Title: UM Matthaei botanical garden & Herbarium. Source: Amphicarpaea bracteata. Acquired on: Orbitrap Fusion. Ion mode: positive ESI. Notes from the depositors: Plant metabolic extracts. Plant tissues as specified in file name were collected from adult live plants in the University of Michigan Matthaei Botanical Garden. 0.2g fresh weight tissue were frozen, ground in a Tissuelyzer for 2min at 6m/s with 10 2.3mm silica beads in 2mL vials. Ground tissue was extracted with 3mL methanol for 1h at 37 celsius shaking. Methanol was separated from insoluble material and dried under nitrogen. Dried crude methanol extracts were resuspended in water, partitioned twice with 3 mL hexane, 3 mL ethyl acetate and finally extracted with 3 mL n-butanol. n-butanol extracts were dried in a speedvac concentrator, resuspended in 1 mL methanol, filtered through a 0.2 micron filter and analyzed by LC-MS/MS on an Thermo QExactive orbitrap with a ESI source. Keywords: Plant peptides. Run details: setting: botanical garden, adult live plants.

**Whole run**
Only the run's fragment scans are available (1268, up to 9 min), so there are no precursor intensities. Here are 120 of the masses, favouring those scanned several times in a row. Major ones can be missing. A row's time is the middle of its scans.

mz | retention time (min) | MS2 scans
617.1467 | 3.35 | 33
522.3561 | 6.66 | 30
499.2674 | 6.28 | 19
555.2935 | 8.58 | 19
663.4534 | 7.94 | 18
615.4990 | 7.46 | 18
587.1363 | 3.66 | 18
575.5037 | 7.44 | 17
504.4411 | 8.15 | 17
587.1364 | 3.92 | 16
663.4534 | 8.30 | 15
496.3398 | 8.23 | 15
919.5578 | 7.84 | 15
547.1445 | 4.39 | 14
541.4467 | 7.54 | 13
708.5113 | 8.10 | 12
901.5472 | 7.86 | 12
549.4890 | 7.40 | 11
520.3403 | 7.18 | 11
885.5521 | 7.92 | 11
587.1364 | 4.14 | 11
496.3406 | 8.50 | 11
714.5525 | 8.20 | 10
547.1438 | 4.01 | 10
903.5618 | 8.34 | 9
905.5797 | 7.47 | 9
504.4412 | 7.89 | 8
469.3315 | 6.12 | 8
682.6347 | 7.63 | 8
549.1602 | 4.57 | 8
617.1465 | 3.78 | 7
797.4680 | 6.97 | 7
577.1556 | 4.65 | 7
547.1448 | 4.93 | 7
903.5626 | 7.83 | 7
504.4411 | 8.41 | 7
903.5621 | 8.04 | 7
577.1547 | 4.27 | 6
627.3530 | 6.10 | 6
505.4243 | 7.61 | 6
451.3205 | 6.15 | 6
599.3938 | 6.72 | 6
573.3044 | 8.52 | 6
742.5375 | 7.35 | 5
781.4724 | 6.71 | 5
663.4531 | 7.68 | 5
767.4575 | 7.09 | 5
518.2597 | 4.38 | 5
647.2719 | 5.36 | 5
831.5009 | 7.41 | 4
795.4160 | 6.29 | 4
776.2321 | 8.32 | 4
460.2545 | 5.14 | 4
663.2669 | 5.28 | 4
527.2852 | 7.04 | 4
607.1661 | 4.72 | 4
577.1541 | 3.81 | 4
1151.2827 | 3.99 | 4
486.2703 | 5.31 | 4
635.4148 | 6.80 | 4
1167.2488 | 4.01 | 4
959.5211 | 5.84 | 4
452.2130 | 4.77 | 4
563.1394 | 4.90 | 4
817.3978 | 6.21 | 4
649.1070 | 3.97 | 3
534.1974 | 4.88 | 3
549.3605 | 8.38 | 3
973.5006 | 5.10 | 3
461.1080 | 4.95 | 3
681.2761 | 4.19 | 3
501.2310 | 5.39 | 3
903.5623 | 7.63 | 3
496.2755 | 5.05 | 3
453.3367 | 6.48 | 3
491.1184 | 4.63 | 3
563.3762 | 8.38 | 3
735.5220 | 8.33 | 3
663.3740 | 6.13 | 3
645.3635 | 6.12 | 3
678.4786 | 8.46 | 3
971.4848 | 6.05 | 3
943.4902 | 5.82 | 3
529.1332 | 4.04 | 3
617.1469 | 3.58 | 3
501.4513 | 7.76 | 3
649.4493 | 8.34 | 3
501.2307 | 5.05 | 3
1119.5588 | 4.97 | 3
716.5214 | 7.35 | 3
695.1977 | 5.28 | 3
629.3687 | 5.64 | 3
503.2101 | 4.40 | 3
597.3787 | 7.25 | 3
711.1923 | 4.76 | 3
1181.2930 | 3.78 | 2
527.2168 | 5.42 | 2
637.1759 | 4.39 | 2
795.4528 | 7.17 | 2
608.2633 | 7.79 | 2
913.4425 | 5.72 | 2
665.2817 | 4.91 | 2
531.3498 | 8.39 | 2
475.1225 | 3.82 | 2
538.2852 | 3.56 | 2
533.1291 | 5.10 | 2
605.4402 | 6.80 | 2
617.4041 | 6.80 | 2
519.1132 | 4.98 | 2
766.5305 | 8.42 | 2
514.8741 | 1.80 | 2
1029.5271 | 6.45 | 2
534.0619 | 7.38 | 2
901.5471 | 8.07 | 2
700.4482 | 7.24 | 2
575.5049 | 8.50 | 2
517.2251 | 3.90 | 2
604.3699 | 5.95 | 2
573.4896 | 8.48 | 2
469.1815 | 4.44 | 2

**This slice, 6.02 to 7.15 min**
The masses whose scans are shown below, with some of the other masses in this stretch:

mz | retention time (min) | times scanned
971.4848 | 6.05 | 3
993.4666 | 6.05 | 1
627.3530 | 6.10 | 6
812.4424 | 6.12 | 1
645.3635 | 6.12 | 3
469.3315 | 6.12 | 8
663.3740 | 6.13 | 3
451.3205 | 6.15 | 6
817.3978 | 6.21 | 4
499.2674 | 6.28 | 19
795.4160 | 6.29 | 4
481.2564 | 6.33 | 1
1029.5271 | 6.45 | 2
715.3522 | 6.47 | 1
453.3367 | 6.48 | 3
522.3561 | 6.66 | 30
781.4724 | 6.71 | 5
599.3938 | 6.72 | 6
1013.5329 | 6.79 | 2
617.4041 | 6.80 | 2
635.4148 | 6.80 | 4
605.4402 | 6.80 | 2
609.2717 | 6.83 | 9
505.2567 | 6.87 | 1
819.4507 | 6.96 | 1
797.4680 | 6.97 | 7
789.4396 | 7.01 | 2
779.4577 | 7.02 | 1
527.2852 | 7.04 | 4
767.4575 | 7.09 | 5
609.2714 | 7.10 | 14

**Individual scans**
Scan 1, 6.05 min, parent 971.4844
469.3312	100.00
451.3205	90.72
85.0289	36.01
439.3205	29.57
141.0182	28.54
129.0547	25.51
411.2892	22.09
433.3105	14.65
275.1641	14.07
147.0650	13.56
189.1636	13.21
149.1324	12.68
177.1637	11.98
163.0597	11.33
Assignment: [M+H]+ of C48H74O20; a weak lead is CC1OC(OC2C(OC3C(OC4CCC5(C)C(CCC6(C)C5CC=C5C7CC(C)(C(=O)O)CC(=O)C7(C)CCC56C)C4(C)CO)OC(C(=O)O)C(O)C3O)OC(CO)C(O)C2O)C(O)C(O)C1O or something close to it.
Fragment ions: 85.0289: C4H5O2+; 129.0547: C6H9O3+; 141.0182: C6H5O4+; 147.0650: C6H11O4+; 149.1324: C11H17+; 163.0597: C6H11O5+; 177.1637: C13H21+; 189.1636: C14H21+; 275.1641: C17H23O3+; 411.2892: C27H39O3+; 433.3105: C30H41O2+; 439.3205: C29H43O3+; 451.3205: C30H43O3+; 469.3312: C30H45O4+

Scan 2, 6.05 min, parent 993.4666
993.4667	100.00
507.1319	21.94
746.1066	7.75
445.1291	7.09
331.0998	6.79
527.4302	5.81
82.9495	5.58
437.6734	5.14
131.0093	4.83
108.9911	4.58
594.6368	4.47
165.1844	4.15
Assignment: Elutes with scan 1, and together they fit one molecule, C48H74O20, as [M+H]+ there and [M+Na]+ here. The ion is then C48H74NaO20+.
Possible structures for C48H74O20 [M+Na]+ (probability): 0.42 CC1OC(OC2C(O)C(C(=O)O)OC(OC3CCC4(C)C(CCC5(C)C4CC=C4C6CC(C)(C)CCC6(C(=O)O)C(O)CC45C)C3(C)C=O)C2OC2OC(CO)C(O)C(O)C2O)C(O)C(O)C1O; 0.04 CC1OC(OC2C(OC3C(OC4CCC5(C)C(CCC6(C)C5CC=C5C7CC(C)(CO)C(O)CC78CC(OC8=O)C56C)C4(C)C)OC(C(=O)O)C(O)C3O)OC(CO)C(O)C2O)C(O)C(O)C1O; 0.03 Uralsaponin S, CC1OC(OC2C(OC3C(OC4CCC5(C)C(CCC6(C)C5C(=O)C=C5C7CC(C)(C(=O)O)C(O)CC7(C)CCC56C)C4(C)C)OC(C(=O)O)C(O)C3O)OC(CO)C(O)C2O)C(O)C(O)C1O; 0.03 CC1OC(OC2C(OC3C(OC4CCC5(C)C(CCC6(C)C5CC=C5C7CC(C)(C(=O)O)CC(=O)C7(C)CCC56C)C4(C)CO)OC(C(=O)O)C(O)C3O)OC(CO)C(O)C2O)C(O)C(O)C1O; 0.48 not listed
Fragment ions: 331.0998: C12H20NaO9+; 445.1291: C26H21O7+; 993.4667: precursor

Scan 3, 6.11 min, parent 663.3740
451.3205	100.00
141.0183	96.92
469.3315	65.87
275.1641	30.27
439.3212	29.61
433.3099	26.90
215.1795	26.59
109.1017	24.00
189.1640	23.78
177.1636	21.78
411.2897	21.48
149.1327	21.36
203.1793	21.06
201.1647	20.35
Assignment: Ion C36H55O11+, likely [M+H]+ of C36H54O11; structure open.
Possible structures for C36H54O11 [M+H]+ (probability): 0.11 CC1(C(=O)O)CC(=O)C2(C)CCC3(C)C(=CCC4C5(C)CCC(OC6OC(C(=O)O)C(O)C(O)C6O)C(C)(CO)C5CCC43C)C2C1; 0.89 not listed
Fragment ions: 109.1017: C8H13+; 141.0183: C6H5O4+; 149.1327: C11H17+; 177.1636: C13H21+; 189.1640: C14H21+; 201.1647: C15H21+; 203.1793: C15H23+; 215.1795: C16H23+; 275.1641: C17H23O3+; 411.2897: C27H39O3+; 433.3099: C30H41O2+; 439.3212: C29H43O3+; 451.3205: C30H43O3+; 469.3315: C30H45O4+ loss of C6H10O7

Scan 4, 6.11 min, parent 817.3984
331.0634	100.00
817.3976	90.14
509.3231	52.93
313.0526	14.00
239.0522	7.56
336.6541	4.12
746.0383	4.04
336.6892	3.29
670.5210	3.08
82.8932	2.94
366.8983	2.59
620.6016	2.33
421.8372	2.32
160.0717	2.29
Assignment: Ion C41H62NaO15+, likely [M+Na]+ of C41H62O15; structure open.
Fragment ions: 239.0522: C9H12NaO6+; 313.0526: C11H14NaO9+; 331.0634: C11H16NaO10+; 509.3231: C30H46NaO5+; 817.3976: precursor

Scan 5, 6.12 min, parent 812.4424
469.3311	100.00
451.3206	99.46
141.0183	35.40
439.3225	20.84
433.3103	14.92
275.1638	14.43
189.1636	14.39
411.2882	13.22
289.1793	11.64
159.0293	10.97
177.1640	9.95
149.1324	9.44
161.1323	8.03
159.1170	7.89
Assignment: Ion C41H66NO15+, likely [M+NH4]+ of C41H62O15; structure open.
Fragment ions: 141.0183: C6H5O4+; 149.1324: C11H17+; 159.0293: C6H7O5+; 159.1170: C12H15+; 161.1323: C12H17+; 177.1640: C13H21+; 189.1636: C14H21+; 275.1638: C17H23O3+; 289.1793: C18H25O3+; 411.2882: C27H39O3+; 433.3103: C30H41O2+; 439.3225: C29H43O3+; 451.3206: C30H43O3+; 469.3311: C30H45O4+

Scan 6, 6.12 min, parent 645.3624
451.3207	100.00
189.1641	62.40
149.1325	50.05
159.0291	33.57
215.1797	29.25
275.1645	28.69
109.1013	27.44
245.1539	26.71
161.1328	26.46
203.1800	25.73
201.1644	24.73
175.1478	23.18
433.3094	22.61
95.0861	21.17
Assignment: Elutes with scan 3, and together they fit one molecule, C36H54O11, as [M+H]+ there and [M+H-H2O]+ here. The ion is then C36H53O10+.
Fragment ions: 95.0861: C7H11+; 109.1013: C8H13+; 149.1325: C11H17+; 159.0291: C6H7O5+; 161.1328: C12H17+; 175.1478: C13H19+; 189.1641: C14H21+; 201.1644: C15H21+; 203.1800: C15H23+; 215.1797: C16H23+; 245.1539: C16H21O2+; 275.1645: C17H23O3+; 433.3094: C30H41O2+; 451.3207: C30H43O3+ loss of C6H10O7

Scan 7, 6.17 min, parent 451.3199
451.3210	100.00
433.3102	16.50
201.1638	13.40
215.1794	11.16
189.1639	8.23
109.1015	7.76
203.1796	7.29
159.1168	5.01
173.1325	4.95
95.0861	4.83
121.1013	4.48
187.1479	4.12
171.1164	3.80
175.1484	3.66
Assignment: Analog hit: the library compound | CC(=CCCC(C)C1CCC2(C)C3=CCC4C(C)(C)C(=O)CCC4(C)C3CCC12C)C(=O)O | [M+H]+ | delta -4.0313 | -H4. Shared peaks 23, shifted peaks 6. That gives C30H42O3 ([M+H]+). Treat the relationship as a lead only.
Fragment ions: 95.0861: C7H11+; 109.1015: C8H13+; 121.1013: C9H13+; 159.1168: C12H15+; 171.1164: C13H15+; 173.1325: C13H17+; 175.1484: C13H19+; 187.1479: C14H19+; 189.1639: C14H21+; 201.1638: C15H21+; 203.1796: C15H23+; 215.1794: C16H23+; 433.3102: C30H41O2+ loss of H2O; 451.3210: precursor

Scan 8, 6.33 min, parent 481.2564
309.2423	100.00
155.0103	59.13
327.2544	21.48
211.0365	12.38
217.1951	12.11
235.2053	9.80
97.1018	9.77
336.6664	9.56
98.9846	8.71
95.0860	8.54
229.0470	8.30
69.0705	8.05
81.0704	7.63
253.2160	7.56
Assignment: Tentatively the lipid LPG 16:2 (C22H41O9P, [M+H]+).
Fragment ions: 69.0705: C5H9+; 81.0704: C6H9+; 95.0860: C7H11+; 97.1018: C7H13+; 98.9846: H4O4P+; 155.0103: C3H8O5P+; 211.0365: C6H12O6P+; 217.1951: C16H25+; 229.0470: C6H14O7P+; 235.2053: C16H27O+; 253.2160: C16H29O2+; 309.2423: C19H33O3+ loss of C3H9O6P; 327.2544: C19H35O4+ loss of C3H7O5P

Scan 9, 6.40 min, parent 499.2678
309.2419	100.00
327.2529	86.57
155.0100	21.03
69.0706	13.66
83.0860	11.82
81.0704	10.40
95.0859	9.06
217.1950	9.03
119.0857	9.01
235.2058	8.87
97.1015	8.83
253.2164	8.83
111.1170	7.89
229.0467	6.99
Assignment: Tentatively the lipid LPG 16:1;O (C22H43O10P, [M+H]+).
Fragment ions: 69.0706: C5H9+; 81.0704: C6H9+; 83.0860: C6H11+; 95.0859: C7H11+; 97.1015: C7H13+; 111.1170: C8H15+; 119.0857: C9H11+; 155.0100: C3H8O5P+; 217.1950: C16H25+; 229.0467: C6H14O7P+; 235.2058: C16H27O+; 253.2164: C16H29O2+; 309.2419: C19H33O3+; 327.2529: C19H35O4+ loss of C3H9O6P

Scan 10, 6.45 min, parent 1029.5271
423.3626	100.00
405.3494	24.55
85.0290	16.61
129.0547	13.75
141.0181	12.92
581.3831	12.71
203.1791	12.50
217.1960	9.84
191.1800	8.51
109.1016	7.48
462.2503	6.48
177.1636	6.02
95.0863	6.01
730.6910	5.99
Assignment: [M+H]+ of C51H80O21; probably Pisumsaponin I, CC1OC(OC2C(OC3C(OC4CCC5(C)C(CCC6(C)C5CC=C5C7CC(C)(C)CC(OC(=O)CC(=O)O)C7(C)CCC56C)C4(C)CO)OC(C(=O)O)C(O)C3O)OC(CO)C(O)C2O)C(O)C(O)C1O or a near isomer.
Possible structures for C51H80O21 [M+H]+ (probability): 0.08 Pisumsaponin I, CC1OC(OC2C(OC3C(OC4CCC5(C)C(CCC6(C)C5CC=C5C7CC(C)(C)CC(OC(=O)CC(=O)O)C7(C)CCC56C)C4(C)CO)OC(C(=O)O)C(O)C3O)OC(CO)C(O)C2O)C(O)C(O)C1O; 0.06 3-(4'O-Malonyl)Rha(1-2)Gal(1-2)GluA-Soyasaponenol B( NMR), CC1OC(OC2C(OC3C(OC4CCC5(C)C(CCC6(C)C5CC=C5C7CC(C)(C)CC(O)C7(C)CCC56C)C4(C)CO)OC(C(=O)O)C(O)C3O)OC(CO)C(O)C2O)C(O)C(O)C1OC(=O)CC(=O)O; 0.86 not listed
Fragment ions: 85.0290: C4H5O2+; 95.0863: C7H11+; 109.1016: C8H13+; 129.0547: C6H9O3+; 141.0181: C6H5O4+; 177.1636: C13H21+; 191.1800: C14H23+; 203.1791: C15H23+; 217.1960: C16H25+; 405.3494: C30H45+; 423.3626: C30H47O+; 581.3831: C36H53O6+

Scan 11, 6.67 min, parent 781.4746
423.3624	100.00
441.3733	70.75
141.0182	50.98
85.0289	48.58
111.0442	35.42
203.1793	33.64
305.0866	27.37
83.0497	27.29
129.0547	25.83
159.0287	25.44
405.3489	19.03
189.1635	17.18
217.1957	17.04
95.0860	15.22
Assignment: Ion C42H69O13+, likely [M+H]+ of C42H68O13; structure open.
Fragment ions: 83.0497: C5H7O+; 85.0289: C4H5O2+; 95.0860: C7H11+; 111.0442: C6H7O2+; 129.0547: C6H9O3+; 141.0182: C6H5O4+; 159.0287: C6H7O5+; 189.1635: C14H21+; 203.1793: C15H23+; 217.1957: C16H25+; 305.0866: C12H17O9+; 423.3624: C30H47O+; 441.3733: C30H49O2+

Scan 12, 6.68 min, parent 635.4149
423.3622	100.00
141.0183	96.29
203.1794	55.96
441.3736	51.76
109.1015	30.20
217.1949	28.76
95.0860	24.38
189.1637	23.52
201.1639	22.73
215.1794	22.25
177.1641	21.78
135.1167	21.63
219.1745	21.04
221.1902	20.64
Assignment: Ion C36H59O9+, likely [M+H]+ of C36H58O9; structure open.
Possible structures for C36H58O9 [M+H]+ (probability): 0.17 soyasapogenol B 3-O-beta-glucuronide, CC1(C)CC(O)C2(C)CCC3(C)C(=CCC4C5(C)CCC(OC6OC(C(=O)O)C(O)C(O)C6O)C(C)(CO)C5CCC43C)C2C1; 0.83 not listed
Fragment ions: 95.0860: C7H11+; 109.1015: C8H13+; 135.1167: C10H15+; 141.0183: C6H5O4+; 177.1641: C13H21+; 189.1637: C14H21+; 201.1639: C15H21+; 203.1794: C15H23+; 215.1794: C16H23+; 217.1949: C16H25+; 219.1745: C15H23O+; 221.1902: C15H25O+; 423.3622: C30H47O+; 441.3736: C30H49O2+ loss of C6H10O7

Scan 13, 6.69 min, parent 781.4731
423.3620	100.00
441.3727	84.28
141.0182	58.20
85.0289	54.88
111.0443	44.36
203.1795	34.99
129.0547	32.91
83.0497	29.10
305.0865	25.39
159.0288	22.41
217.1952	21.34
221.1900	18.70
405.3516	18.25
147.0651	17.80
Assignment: Ion C42H69O13+, likely [M+H]+ of C42H68O13; structure open.
Fragment ions: 83.0497: C5H7O+; 85.0289: C4H5O2+; 111.0443: C6H7O2+; 129.0547: C6H9O3+; 141.0182: C6H5O4+; 147.0651: C6H11O4+; 159.0288: C6H7O5+; 203.1795: C15H23+; 217.1952: C16H25+; 221.1900: C15H25O+; 305.0865: C12H17O9+; 405.3516: C30H45+; 423.3620: C30H47O+; 441.3727: C30H49O2+

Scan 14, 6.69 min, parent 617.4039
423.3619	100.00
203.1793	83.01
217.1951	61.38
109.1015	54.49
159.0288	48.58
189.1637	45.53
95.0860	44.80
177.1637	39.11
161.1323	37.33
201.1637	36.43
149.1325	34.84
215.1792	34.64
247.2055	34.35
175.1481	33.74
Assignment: Comes out with scan 12, and together they fit one molecule, C36H58O9, as [M+H]+ there and [M+H-H2O]+ here. The ion is then C36H57O8+.
Possible structures for C36H58O9 [M+H-H2O]+ (probability): 0.22 soyasapogenol B 3-O-beta-glucuronide, CC1(C)CC(O)C2(C)CCC3(C)C(=CCC4C5(C)CCC(OC6OC(C(=O)O)C(O)C(O)C6O)C(C)(CO)C5CCC43C)C2C1; 0.78 not listed
Fragment ions: 95.0860: C7H11+; 109.1015: C8H13+; 149.1325: C11H17+; 159.0288: C6H7O5+; 161.1323: C12H17+; 175.1481: C13H19+; 177.1637: C13H21+; 189.1637: C14H21+; 201.1637: C15H21+; 203.1793: C15H23+; 215.1792: C16H23+; 217.1951: C16H25+; 247.2055: C17H27O+; 423.3619: C30H47O+ loss of C6H10O7

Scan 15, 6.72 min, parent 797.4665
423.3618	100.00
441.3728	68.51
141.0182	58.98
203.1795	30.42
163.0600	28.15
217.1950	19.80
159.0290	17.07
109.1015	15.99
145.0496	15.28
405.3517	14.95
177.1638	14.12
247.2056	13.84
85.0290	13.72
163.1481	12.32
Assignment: [M+H]+ of C42H68O14; a weak lead is Soyasaponin III, CC1(C)CC(O)C2(C)CCC3(C)C(=CCC4C5(C)CCC(OC6OC(C(=O)O)C(O)C(O)C6OC6OC(CO)C(O)C(O)C6O)C(C)(CO)C5CCC43C)C2C1 or something close to it.
Possible structures for C42H68O14 [M+H]+ (probability): 0.29 Soyasaponin III, CC1(C)CC(O)C2(C)CCC3(C)C(=CCC4C5(C)CCC(OC6OC(C(=O)O)C(O)C(O)C6OC6OC(CO)C(O)C(O)C6O)C(C)(CO)C5CCC43C)C2C1; 0.71 not listed
Fragment ions: 85.0290: C4H5O2+; 109.1015: C8H13+; 141.0182: C6H5O4+; 145.0496: C6H9O4+; 159.0290: C6H7O5+; 163.0600: C6H11O5+; 163.1481: C12H19+; 177.1638: C13H21+; 203.1795: C15H23+; 217.1950: C16H25+; 247.2056: C17H27O+; 405.3517: C30H45+; 423.3618: C30H47O+; 441.3728: C30H49O2+

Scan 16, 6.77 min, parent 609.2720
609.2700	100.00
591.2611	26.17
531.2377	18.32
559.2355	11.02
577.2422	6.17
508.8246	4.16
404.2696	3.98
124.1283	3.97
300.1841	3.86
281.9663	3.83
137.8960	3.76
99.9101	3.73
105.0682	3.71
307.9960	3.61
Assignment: Best ion formula, uncertain: C35H37N4O6+. Class: Tetrapyrroles and derivatives.
Fragment ions: 300.1841: C18H24N2O2+•; 531.2377: C33H31N4O3+ loss of C2H6O3; 559.2355: C34H31N4O4+; 577.2422: C34H33N4O5+ loss of CH4O; 591.2611: C35H35N4O5+ loss of H2O; 609.2700: precursor

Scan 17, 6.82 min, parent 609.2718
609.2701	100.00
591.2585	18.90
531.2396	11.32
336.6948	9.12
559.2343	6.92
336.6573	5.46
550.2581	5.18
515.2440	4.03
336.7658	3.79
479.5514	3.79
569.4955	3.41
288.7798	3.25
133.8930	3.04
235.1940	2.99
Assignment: Best ion formula, uncertain: C35H37N4O6+. Class: Tetrapyrroles and derivatives.
Fragment ions: 235.1940: C15H25NO+•; 531.2396: C33H31N4O3+ loss of C2H6O3; 559.2343: C34H31N4O4+; 591.2585: C35H35N4O5+ loss of H2O; 609.2701: precursor

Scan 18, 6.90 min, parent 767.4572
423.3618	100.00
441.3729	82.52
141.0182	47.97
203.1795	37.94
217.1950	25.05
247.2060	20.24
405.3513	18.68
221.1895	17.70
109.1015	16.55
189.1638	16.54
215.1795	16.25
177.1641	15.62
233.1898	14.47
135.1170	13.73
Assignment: [M+H]+ of C41H66O13; probably Soyasaponin IV, CC1(C)CC(O)C2(C)CCC3(C)C(=CCC4C5(C)CCC(OC6OC(C(=O)O)C(O)C(O)C6OC6OCC(O)C(O)C6O)C(C)(CO)C5CCC43C)C2C1 or a near isomer.
Possible structures for C41H66O13 [M+H]+ (probability): 0.30 Soyasaponin IV, CC1(C)CC(O)C2(C)CCC3(C)C(=CCC4C5(C)CCC(OC6OC(C(=O)O)C(O)C(O)C6OC6OCC(O)C(O)C6O)C(C)(CO)C5CCC43C)C2C1; 0.05 CC1(C)CC(O)C2(C)CCC3(C)C(=CCC4C5(C)CCC(OC6OC(C(=O)O)C(O)C(O)C6OC6OC(CO)C(O)C6O)C(C)(CO)C5CCC43C)C2C1; 0.65 not listed
Fragment ions: 109.1015: C8H13+; 135.1170: C10H15+; 141.0182: C6H5O4+; 177.1641: C13H21+; 189.1638: C14H21+; 203.1795: C15H23+; 215.1795: C16H23+; 217.1950: C16H25+; 221.1895: C15H25O+; 233.1898: C16H25O+; 247.2060: C17H27O+; 405.3513: C30H45+; 423.3618: C30H47O+; 441.3729: C30H49O2+

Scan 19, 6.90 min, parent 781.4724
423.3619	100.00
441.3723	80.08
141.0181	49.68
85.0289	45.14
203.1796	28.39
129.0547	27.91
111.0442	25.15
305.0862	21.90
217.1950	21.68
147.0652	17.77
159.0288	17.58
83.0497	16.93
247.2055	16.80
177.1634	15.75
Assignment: Ion C42H69O13+, likely [M+H]+ of C42H68O13; structure open.
Fragment ions: 83.0497: C5H7O+; 85.0289: C4H5O2+; 111.0442: C6H7O2+; 129.0547: C6H9O3+; 141.0181: C6H5O4+; 147.0652: C6H11O4+; 159.0288: C6H7O5+; 177.1634: C13H21+; 203.1796: C15H23+; 217.1950: C16H25+; 247.2055: C17H27O+; 305.0862: C12H17O9+; 423.3619: C30H47O+; 441.3723: C30H49O2+

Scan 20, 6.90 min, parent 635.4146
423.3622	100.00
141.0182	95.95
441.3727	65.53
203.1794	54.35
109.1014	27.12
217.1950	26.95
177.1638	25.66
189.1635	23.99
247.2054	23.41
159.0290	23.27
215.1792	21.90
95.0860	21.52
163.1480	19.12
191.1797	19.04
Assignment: Ion C36H59O9+, likely [M+H]+ of C36H58O9; structure open.
Possible structures for C36H58O9 [M+H]+ (probability): 0.17 soyasapogenol B 3-O-beta-glucuronide, CC1(C)CC(O)C2(C)CCC3(C)C(=CCC4C5(C)CCC(OC6OC(C(=O)O)C(O)C(O)C6O)C(C)(CO)C5CCC43C)C2C1; 0.83 not listed
Fragment ions: 95.0860: C7H11+; 109.1014: C8H13+; 141.0182: C6H5O4+; 159.0290: C6H7O5+; 163.1480: C12H19+; 177.1638: C13H21+; 189.1635: C14H21+; 191.1797: C14H23+; 203.1794: C15H23+; 215.1792: C16H23+; 217.1950: C16H25+; 247.2054: C17H27O+; 423.3622: C30H47O+; 441.3727: C30H49O2+ loss of C6H10O7

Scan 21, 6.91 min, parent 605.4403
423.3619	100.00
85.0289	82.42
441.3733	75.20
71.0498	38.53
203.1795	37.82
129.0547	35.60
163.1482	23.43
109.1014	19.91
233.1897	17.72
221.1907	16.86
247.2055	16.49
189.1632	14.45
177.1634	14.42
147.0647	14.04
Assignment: Ion C36H61O7+, likely [M+H]+ of C36H60O7; structure open.
Fragment ions: 71.0498: C4H7O+; 85.0289: C4H5O2+; 109.1014: C8H13+; 129.0547: C6H9O3+; 147.0647: C6H11O4+; 163.1482: C12H19+; 177.1634: C13H21+; 189.1632: C14H21+; 203.1795: C15H23+; 221.1907: C15H25O+; 233.1897: C16H25O+; 247.2055: C17H27O+; 423.3619: C30H47O+ loss of C6H14O6; 441.3733: C30H49O2+ loss of C6H12O5

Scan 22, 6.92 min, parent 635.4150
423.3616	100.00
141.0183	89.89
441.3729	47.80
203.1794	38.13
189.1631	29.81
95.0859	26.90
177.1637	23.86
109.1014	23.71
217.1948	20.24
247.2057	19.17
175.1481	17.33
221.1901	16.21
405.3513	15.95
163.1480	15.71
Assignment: Ion C36H59O9+, likely [M+H]+ of C36H58O9; structure open.
Possible structures for C36H58O9 [M+H]+ (probability): 0.17 soyasapogenol B 3-O-beta-glucuronide, CC1(C)CC(O)C2(C)CCC3(C)C(=CCC4C5(C)CCC(OC6OC(C(=O)O)C(O)C(O)C6O)C(C)(CO)C5CCC43C)C2C1; 0.83 not listed
Fragment ions: 95.0859: C7H11+; 109.1014: C8H13+; 141.0183: C6H5O4+; 163.1480: C12H19+; 175.1481: C13H19+; 177.1637: C13H21+; 189.1631: C14H21+; 203.1794: C15H23+; 217.1948: C16H25+; 221.1901: C15H25O+; 247.2057: C17H27O+; 405.3513: C30H45+; 423.3616: C30H47O+; 441.3729: C30H49O2+ loss of C6H10O7

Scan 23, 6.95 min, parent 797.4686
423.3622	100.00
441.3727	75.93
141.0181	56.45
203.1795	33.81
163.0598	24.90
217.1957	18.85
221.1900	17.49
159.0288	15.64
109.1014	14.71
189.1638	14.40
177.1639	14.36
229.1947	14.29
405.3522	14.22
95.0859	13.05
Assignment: [M+H]+ of C42H68O14; a weak lead is Soyasaponin III, CC1(C)CC(O)C2(C)CCC3(C)C(=CCC4C5(C)CCC(OC6OC(C(=O)O)C(O)C(O)C6OC6OC(CO)C(O)C(O)C6O)C(C)(CO)C5CCC43C)C2C1 or something close to it.
Possible structures for C42H68O14 [M+H]+ (probability): 0.29 Soyasaponin III, CC1(C)CC(O)C2(C)CCC3(C)C(=CCC4C5(C)CCC(OC6OC(C(=O)O)C(O)C(O)C6OC6OC(CO)C(O)C(O)C6O)C(C)(CO)C5CCC43C)C2C1; 0.71 not listed
Fragment ions: 95.0859: C7H11+; 109.1014: C8H13+; 141.0181: C6H5O4+; 159.0288: C6H7O5+; 163.0598: C6H11O5+; 177.1639: C13H21+; 189.1638: C14H21+; 203.1795: C15H23+; 217.1957: C16H25+; 221.1900: C15H25O+; 229.1947: C17H25+; 405.3522: C30H45+; 423.3622: C30H47O+; 441.3727: C30H49O2+

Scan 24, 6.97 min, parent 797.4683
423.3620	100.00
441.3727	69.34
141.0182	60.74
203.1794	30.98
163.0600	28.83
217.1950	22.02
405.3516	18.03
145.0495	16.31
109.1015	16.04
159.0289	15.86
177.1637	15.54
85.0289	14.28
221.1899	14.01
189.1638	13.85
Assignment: [M+H]+ of C42H68O14; a weak lead is Soyasaponin III, CC1(C)CC(O)C2(C)CCC3(C)C(=CCC4C5(C)CCC(OC6OC(C(=O)O)C(O)C(O)C6OC6OC(CO)C(O)C(O)C6O)C(C)(CO)C5CCC43C)C2C1 or something close to it.
Possible structures for C42H68O14 [M+H]+ (probability): 0.29 Soyasaponin III, CC1(C)CC(O)C2(C)CCC3(C)C(=CCC4C5(C)CCC(OC6OC(C(=O)O)C(O)C(O)C6OC6OC(CO)C(O)C(O)C6O)C(C)(CO)C5CCC43C)C2C1; 0.71 not listed
Fragment ions: 85.0289: C4H5O2+; 109.1015: C8H13+; 141.0182: C6H5O4+; 145.0495: C6H9O4+; 159.0289: C6H7O5+; 163.0600: C6H11O5+; 177.1637: C13H21+; 189.1638: C14H21+; 203.1794: C15H23+; 217.1950: C16H25+; 221.1899: C15H25O+; 405.3516: C30H45+; 423.3620: C30H47O+; 441.3727: C30H49O2+

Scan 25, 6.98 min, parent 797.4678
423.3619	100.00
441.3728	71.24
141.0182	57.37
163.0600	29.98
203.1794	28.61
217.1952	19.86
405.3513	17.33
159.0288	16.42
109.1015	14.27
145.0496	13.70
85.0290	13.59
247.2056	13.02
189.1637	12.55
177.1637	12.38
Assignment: [M+H]+ of C42H68O14; a weak lead is Soyasaponin III, CC1(C)CC(O)C2(C)CCC3(C)C(=CCC4C5(C)CCC(OC6OC(C(=O)O)C(O)C(O)C6OC6OC(CO)C(O)C(O)C6O)C(C)(CO)C5CCC43C)C2C1 or something close to it.
Possible structures for C42H68O14 [M+H]+ (probability): 0.29 Soyasaponin III, CC1(C)CC(O)C2(C)CCC3(C)C(=CCC4C5(C)CCC(OC6OC(C(=O)O)C(O)C(O)C6OC6OC(CO)C(O)C(O)C6O)C(C)(CO)C5CCC43C)C2C1; 0.71 not listed
Fragment ions: 85.0290: C4H5O2+; 109.1015: C8H13+; 141.0182: C6H5O4+; 145.0496: C6H9O4+; 159.0288: C6H7O5+; 163.0600: C6H11O5+; 177.1637: C13H21+; 189.1637: C14H21+; 203.1794: C15H23+; 217.1952: C16H25+; 247.2056: C17H27O+; 405.3513: C30H45+; 423.3619: C30H47O+; 441.3728: C30H49O2+

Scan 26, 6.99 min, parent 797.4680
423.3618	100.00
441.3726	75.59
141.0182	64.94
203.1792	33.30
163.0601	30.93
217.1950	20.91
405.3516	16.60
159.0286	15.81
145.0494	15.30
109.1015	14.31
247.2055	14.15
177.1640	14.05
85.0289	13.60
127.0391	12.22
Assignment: [M+H]+ of C42H68O14; a weak lead is Soyasaponin III, CC1(C)CC(O)C2(C)CCC3(C)C(=CCC4C5(C)CCC(OC6OC(C(=O)O)C(O)C(O)C6OC6OC(CO)C(O)C(O)C6O)C(C)(CO)C5CCC43C)C2C1 or something close to it.
Possible structures for C42H68O14 [M+H]+ (probability): 0.29 Soyasaponin III, CC1(C)CC(O)C2(C)CCC3(C)C(=CCC4C5(C)CCC(OC6OC(C(=O)O)C(O)C(O)C6OC6OC(CO)C(O)C(O)C6O)C(C)(CO)C5CCC43C)C2C1; 0.71 not listed
Fragment ions: 85.0289: C4H5O2+; 109.1015: C8H13+; 127.0391: C6H7O3+; 141.0182: C6H5O4+; 145.0494: C6H9O4+; 159.0286: C6H7O5+; 163.0601: C6H11O5+; 177.1640: C13H21+; 203.1792: C15H23+; 217.1950: C16H25+; 247.2055: C17H27O+; 405.3516: C30H45+; 423.3618: C30H47O+; 441.3726: C30H49O2+

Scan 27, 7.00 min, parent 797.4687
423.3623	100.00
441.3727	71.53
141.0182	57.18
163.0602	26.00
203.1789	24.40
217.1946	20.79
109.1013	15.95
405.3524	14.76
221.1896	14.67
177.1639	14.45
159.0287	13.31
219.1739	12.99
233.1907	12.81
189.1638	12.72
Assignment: [M+H]+ of C42H68O14; a weak lead is Soyasaponin III, CC1(C)CC(O)C2(C)CCC3(C)C(=CCC4C5(C)CCC(OC6OC(C(=O)O)C(O)C(O)C6OC6OC(CO)C(O)C(O)C6O)C(C)(CO)C5CCC43C)C2C1 or something close to it.
Possible structures for C42H68O14 [M+H]+ (probability): 0.29 Soyasaponin III, CC1(C)CC(O)C2(C)CCC3(C)C(=CCC4C5(C)CCC(OC6OC(C(=O)O)C(O)C(O)C6OC6OC(CO)C(O)C(O)C6O)C(C)(CO)C5CCC43C)C2C1; 0.71 not listed
Fragment ions: 109.1013: C8H13+; 141.0182: C6H5O4+; 159.0287: C6H7O5+; 163.0602: C6H11O5+; 177.1639: C13H21+; 189.1638: C14H21+; 203.1789: C15H23+; 217.1946: C16H25+; 219.1739: C15H23O+; 221.1896: C15H25O+; 233.1907: C16H25O+; 405.3524: C30H45+; 423.3623: C30H47O+; 441.3727: C30H49O2+

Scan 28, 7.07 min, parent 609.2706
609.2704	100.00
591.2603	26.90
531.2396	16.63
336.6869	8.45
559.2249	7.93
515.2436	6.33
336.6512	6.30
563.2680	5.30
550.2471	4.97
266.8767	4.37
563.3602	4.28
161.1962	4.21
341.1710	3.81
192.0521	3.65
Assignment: Best ion formula, uncertain: C35H37N4O6+. Class: Tetrapyrroles and derivatives.
Fragment ions: 192.0521: C9H8N2O3+•; 341.1710: C16H25N2O6+; 531.2396: C33H31N4O3+ loss of C2H6O3; 550.2471: C34H34N2O5+•; 563.2680: C34H35N4O4+ loss of CH2O2; 591.2603: C35H35N4O5+ loss of H2O; 609.2704: precursor

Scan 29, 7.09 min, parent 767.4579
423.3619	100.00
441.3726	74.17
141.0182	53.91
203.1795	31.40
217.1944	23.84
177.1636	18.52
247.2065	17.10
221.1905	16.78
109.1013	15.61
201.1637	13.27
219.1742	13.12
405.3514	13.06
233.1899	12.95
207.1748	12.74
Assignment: [M+H]+ of C41H66O13; probably Soyasaponin IV, CC1(C)CC(O)C2(C)CCC3(C)C(=CCC4C5(C)CCC(OC6OC(C(=O)O)C(O)C(O)C6OC6OCC(O)C(O)C6O)C(C)(CO)C5CCC43C)C2C1 or a near isomer.
Possible structures for C41H66O13 [M+H]+ (probability): 0.30 Soyasaponin IV, CC1(C)CC(O)C2(C)CCC3(C)C(=CCC4C5(C)CCC(OC6OC(C(=O)O)C(O)C(O)C6OC6OCC(O)C(O)C6O)C(C)(CO)C5CCC43C)C2C1; 0.05 CC1(C)CC(O)C2(C)CCC3(C)C(=CCC4C5(C)CCC(OC6OC(C(=O)O)C(O)C(O)C6OC6OC(CO)C(O)C6O)C(C)(CO)C5CCC43C)C2C1; 0.65 not listed
Fragment ions: 109.1013: C8H13+; 141.0182: C6H5O4+; 177.1636: C13H21+; 201.1637: C15H21+; 203.1795: C15H23+; 207.1748: C14H23O+; 217.1944: C16H25+; 219.1742: C15H23O+; 221.1905: C15H25O+; 233.1899: C16H25O+; 247.2065: C17H27O+; 405.3514: C30H45+; 423.3619: C30H47O+; 441.3726: C30H49O2+

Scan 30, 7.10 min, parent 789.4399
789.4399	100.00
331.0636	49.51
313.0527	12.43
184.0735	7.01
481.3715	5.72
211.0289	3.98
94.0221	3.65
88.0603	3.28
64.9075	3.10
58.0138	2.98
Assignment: Appears at about the same time as scan 18, and the two masses fit one molecule, C41H66O13, as [M+H]+ there and [M+Na]+ here. [M+Na]+ of C41H66O13; a weak lead is Soyasaponin IV, CC1(C)CC(O)C2(C)CCC3(C)C(=CCC4C5(C)CCC(OC6OC(C(=O)O)C(O)C(O)C6OC6OCC(O)C(O)C6O)C(C)(CO)C5CCC43C)C2C1 or something close to it. This scan alone may not settle the call.
Possible structures for C41H66O13 [M+Na]+ (probability): 0.17 Soyasaponin IV, CC1(C)CC(O)C2(C)CCC3(C)C(=CCC4C5(C)CCC(OC6OC(C(=O)O)C(O)C(O)C6OC6OCC(O)C(O)C6O)C(C)(CO)C5CCC43C)C2C1; 0.83 not listed
Fragment ions: 313.0527: C11H14NaO9+; 331.0636: C11H16NaO10+; 481.3715: C25H53O8+; 789.4399: precursor

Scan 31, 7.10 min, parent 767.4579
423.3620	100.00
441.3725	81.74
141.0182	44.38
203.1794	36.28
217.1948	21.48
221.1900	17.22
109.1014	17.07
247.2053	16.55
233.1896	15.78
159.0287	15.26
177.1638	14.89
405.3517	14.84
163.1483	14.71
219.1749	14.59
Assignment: [M+H]+ of C41H66O13; probably Soyasaponin IV, CC1(C)CC(O)C2(C)CCC3(C)C(=CCC4C5(C)CCC(OC6OC(C(=O)O)C(O)C(O)C6OC6OCC(O)C(O)C6O)C(C)(CO)C5CCC43C)C2C1 or a near isomer.
Possible structures for C41H66O13 [M+H]+ (probability): 0.30 Soyasaponin IV, CC1(C)CC(O)C2(C)CCC3(C)C(=CCC4C5(C)CCC(OC6OC(C(=O)O)C(O)C(O)C6OC6OCC(O)C(O)C6O)C(C)(CO)C5CCC43C)C2C1; 0.05 CC1(C)CC(O)C2(C)CCC3(C)C(=CCC4C5(C)CCC(OC6OC(C(=O)O)C(O)C(O)C6OC6OC(CO)C(O)C6O)C(C)(CO)C5CCC43C)C2C1; 0.65 not listed
Fragment ions: 109.1014: C8H13+; 141.0182: C6H5O4+; 159.0287: C6H7O5+; 163.1483: C12H19+; 177.1638: C13H21+; 203.1794: C15H23+; 217.1948: C16H25+; 219.1749: C15H23O+; 221.1900: C15H25O+; 233.1896: C16H25O+; 247.2053: C17H27O+; 405.3517: C30H45+; 423.3620: C30H47O+; 441.3725: C30H49O2+

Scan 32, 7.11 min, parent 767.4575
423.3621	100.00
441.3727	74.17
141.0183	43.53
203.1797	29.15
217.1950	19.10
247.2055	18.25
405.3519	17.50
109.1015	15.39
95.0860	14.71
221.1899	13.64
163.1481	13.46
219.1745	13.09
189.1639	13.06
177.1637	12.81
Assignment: [M+H]+ of C41H66O13; probably Soyasaponin IV, CC1(C)CC(O)C2(C)CCC3(C)C(=CCC4C5(C)CCC(OC6OC(C(=O)O)C(O)C(O)C6OC6OCC(O)C(O)C6O)C(C)(CO)C5CCC43C)C2C1 or a near isomer.
Possible structures for C41H66O13 [M+H]+ (probability): 0.30 Soyasaponin IV, CC1(C)CC(O)C2(C)CCC3(C)C(=CCC4C5(C)CCC(OC6OC(C(=O)O)C(O)C(O)C6OC6OCC(O)C(O)C6O)C(C)(CO)C5CCC43C)C2C1; 0.05 CC1(C)CC(O)C2(C)CCC3(C)C(=CCC4C5(C)CCC(OC6OC(C(=O)O)C(O)C(O)C6OC6OC(CO)C(O)C6O)C(C)(CO)C5CCC43C)C2C1; 0.65 not listed
Fragment ions: 95.0860: C7H11+; 109.1015: C8H13+; 141.0183: C6H5O4+; 163.1481: C12H19+; 177.1637: C13H21+; 189.1639: C14H21+; 203.1797: C15H23+; 217.1950: C16H25+; 219.1745: C15H23O+; 221.1899: C15H25O+; 247.2055: C17H27O+; 405.3519: C30H45+; 423.3621: C30H47O+; 441.3727: C30H49O2+

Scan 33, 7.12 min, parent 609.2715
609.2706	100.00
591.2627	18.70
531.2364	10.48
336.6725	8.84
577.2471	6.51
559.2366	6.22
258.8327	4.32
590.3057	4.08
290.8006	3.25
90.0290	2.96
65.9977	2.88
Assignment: Best ion formula, uncertain: C35H37N4O6+. This scan alone may not settle the call.
Fragment ions: 65.9977: C3NO+; 559.2366: C34H31N4O4+; 577.2471: C34H33N4O5+ loss of CH4O; 591.2627: C35H35N4O5+ loss of H2O; 609.2706: precursor

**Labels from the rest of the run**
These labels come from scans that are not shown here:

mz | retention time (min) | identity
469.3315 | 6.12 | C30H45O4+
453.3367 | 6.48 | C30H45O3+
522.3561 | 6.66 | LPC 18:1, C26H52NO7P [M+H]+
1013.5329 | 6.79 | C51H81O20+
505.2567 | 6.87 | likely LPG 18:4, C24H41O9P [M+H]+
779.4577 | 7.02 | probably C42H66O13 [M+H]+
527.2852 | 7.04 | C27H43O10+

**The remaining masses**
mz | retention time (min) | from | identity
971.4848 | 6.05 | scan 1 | tentatively CC1OC(OC2C(OC3C(OC4CCC5(C)C(CCC6(C)C5CC=C5C7CC(C)(C(=O)O)CC(=O)C7(C)CCC56C)C4(C)CO)OC(C(=O)O)C(O)C3O)OC(CO)C(O)C2O)C(O)C(O)C1O or an isomer, C48H74O20 [M+H]+
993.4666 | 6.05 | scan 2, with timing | probably [M+Na]+ of the molecule that gives 971.4848 (C48H74O20)
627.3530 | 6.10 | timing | probably [M+H-2H2O]+ of the molecule that gives 663.3740 (C36H54O11)
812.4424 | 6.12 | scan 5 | probably C41H62O15 [M+NH4]+
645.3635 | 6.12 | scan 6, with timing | probably [M+H-H2O]+ of the molecule that gives 663.3740 (C36H54O11)
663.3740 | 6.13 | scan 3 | probably C36H54O11 [M+H]+
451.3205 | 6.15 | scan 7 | probably C30H42O3 [M+H]+
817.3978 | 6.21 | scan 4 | probably C41H62O15 [M+Na]+
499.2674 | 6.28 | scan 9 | tentatively LPG 16:1;O, C22H43O10P [M+H]+
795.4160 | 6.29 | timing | probably [M+H]+ of the molecule that gives 817.3978 (C41H62O15)
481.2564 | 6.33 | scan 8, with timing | tentatively LPG 16:2, C22H41O9P [M+H]+, though it may just be [M+H-H2O]+ of the molecule that gives 499.2674 (tentatively LPG 16:1;O)
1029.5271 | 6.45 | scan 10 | likely Pisumsaponin I or an isomer, C51H80O21 [M+H]+
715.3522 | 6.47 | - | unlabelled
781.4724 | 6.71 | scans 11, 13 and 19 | probably C42H68O13 [M+H]+
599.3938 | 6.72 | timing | probably [M+H-2H2O]+ of the molecule that gives 635.4148 (C36H58O9)
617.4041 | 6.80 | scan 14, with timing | probably [M+H-H2O]+ of the molecule that gives 635.4148 (C36H58O9)
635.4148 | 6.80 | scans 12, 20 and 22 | probably C36H58O9 [M+H]+
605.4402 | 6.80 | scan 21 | probably C36H60O7 [M+H]+
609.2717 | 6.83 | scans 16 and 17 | tentatively C35H37N4O6+
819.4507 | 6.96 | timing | probably [M+Na]+ of the molecule that gives 797.4680 (tentatively Soyasaponin III or an isomer)
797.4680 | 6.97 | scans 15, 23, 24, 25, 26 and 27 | tentatively Soyasaponin III or an isomer, C42H68O14 [M+H]+
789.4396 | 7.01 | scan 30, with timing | probably [M+Na]+ of the molecule that gives 767.4575 (likely Soyasaponin IV or an isomer)
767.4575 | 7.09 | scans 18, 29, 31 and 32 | likely Soyasaponin IV or an isomer, C41H66O13 [M+H]+
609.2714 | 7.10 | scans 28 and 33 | tentatively C35H37N4O6+

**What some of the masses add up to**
- At 6.05 min, 2 masses probably come from one molecule, tentatively CC1OC(OC2C(OC3C(OC4CCC5(C)C(CCC6(C)C5CC=C5C7CC(C)(C(=O)O)CC(=O)C7(C)CCC56C)C4(C)CO)OC(C(=O)O)C(O)C3O)OC(CO)C(O)C2O)C(O)C(O)C1O or an isomer (C48H74O20): 971.4848 [M+H]+ and 993.4666 [M+Na]+.
- At 6.13 min, 3 masses probably come from one molecule, C36H54O11: 663.3740 [M+H]+, 645.3635 [M+H-H2O]+ and 627.3530 [M+H-2H2O]+.
- At 6.21 min, 2 masses probably come from one molecule, C41H62O15: 817.3978 [M+Na]+ and 795.4160 [M+H]+.
- At 6.80 min, 3 masses probably come from one molecule, C36H58O9: 635.4148 [M+H]+, 617.4041 [M+H-H2O]+ and 599.3938 [M+H-2H2O]+.
- At 6.97 min, 2 masses probably come from one molecule, tentatively Soyasaponin III or an isomer (C42H68O14): 797.4680 [M+H]+ and 819.4507 [M+Na]+.
- At 7.09 min, 2 masses probably come from one molecule, likely Soyasaponin IV or an isomer (C41H66O13): 767.4575 [M+H]+ and 789.4396 [M+Na]+.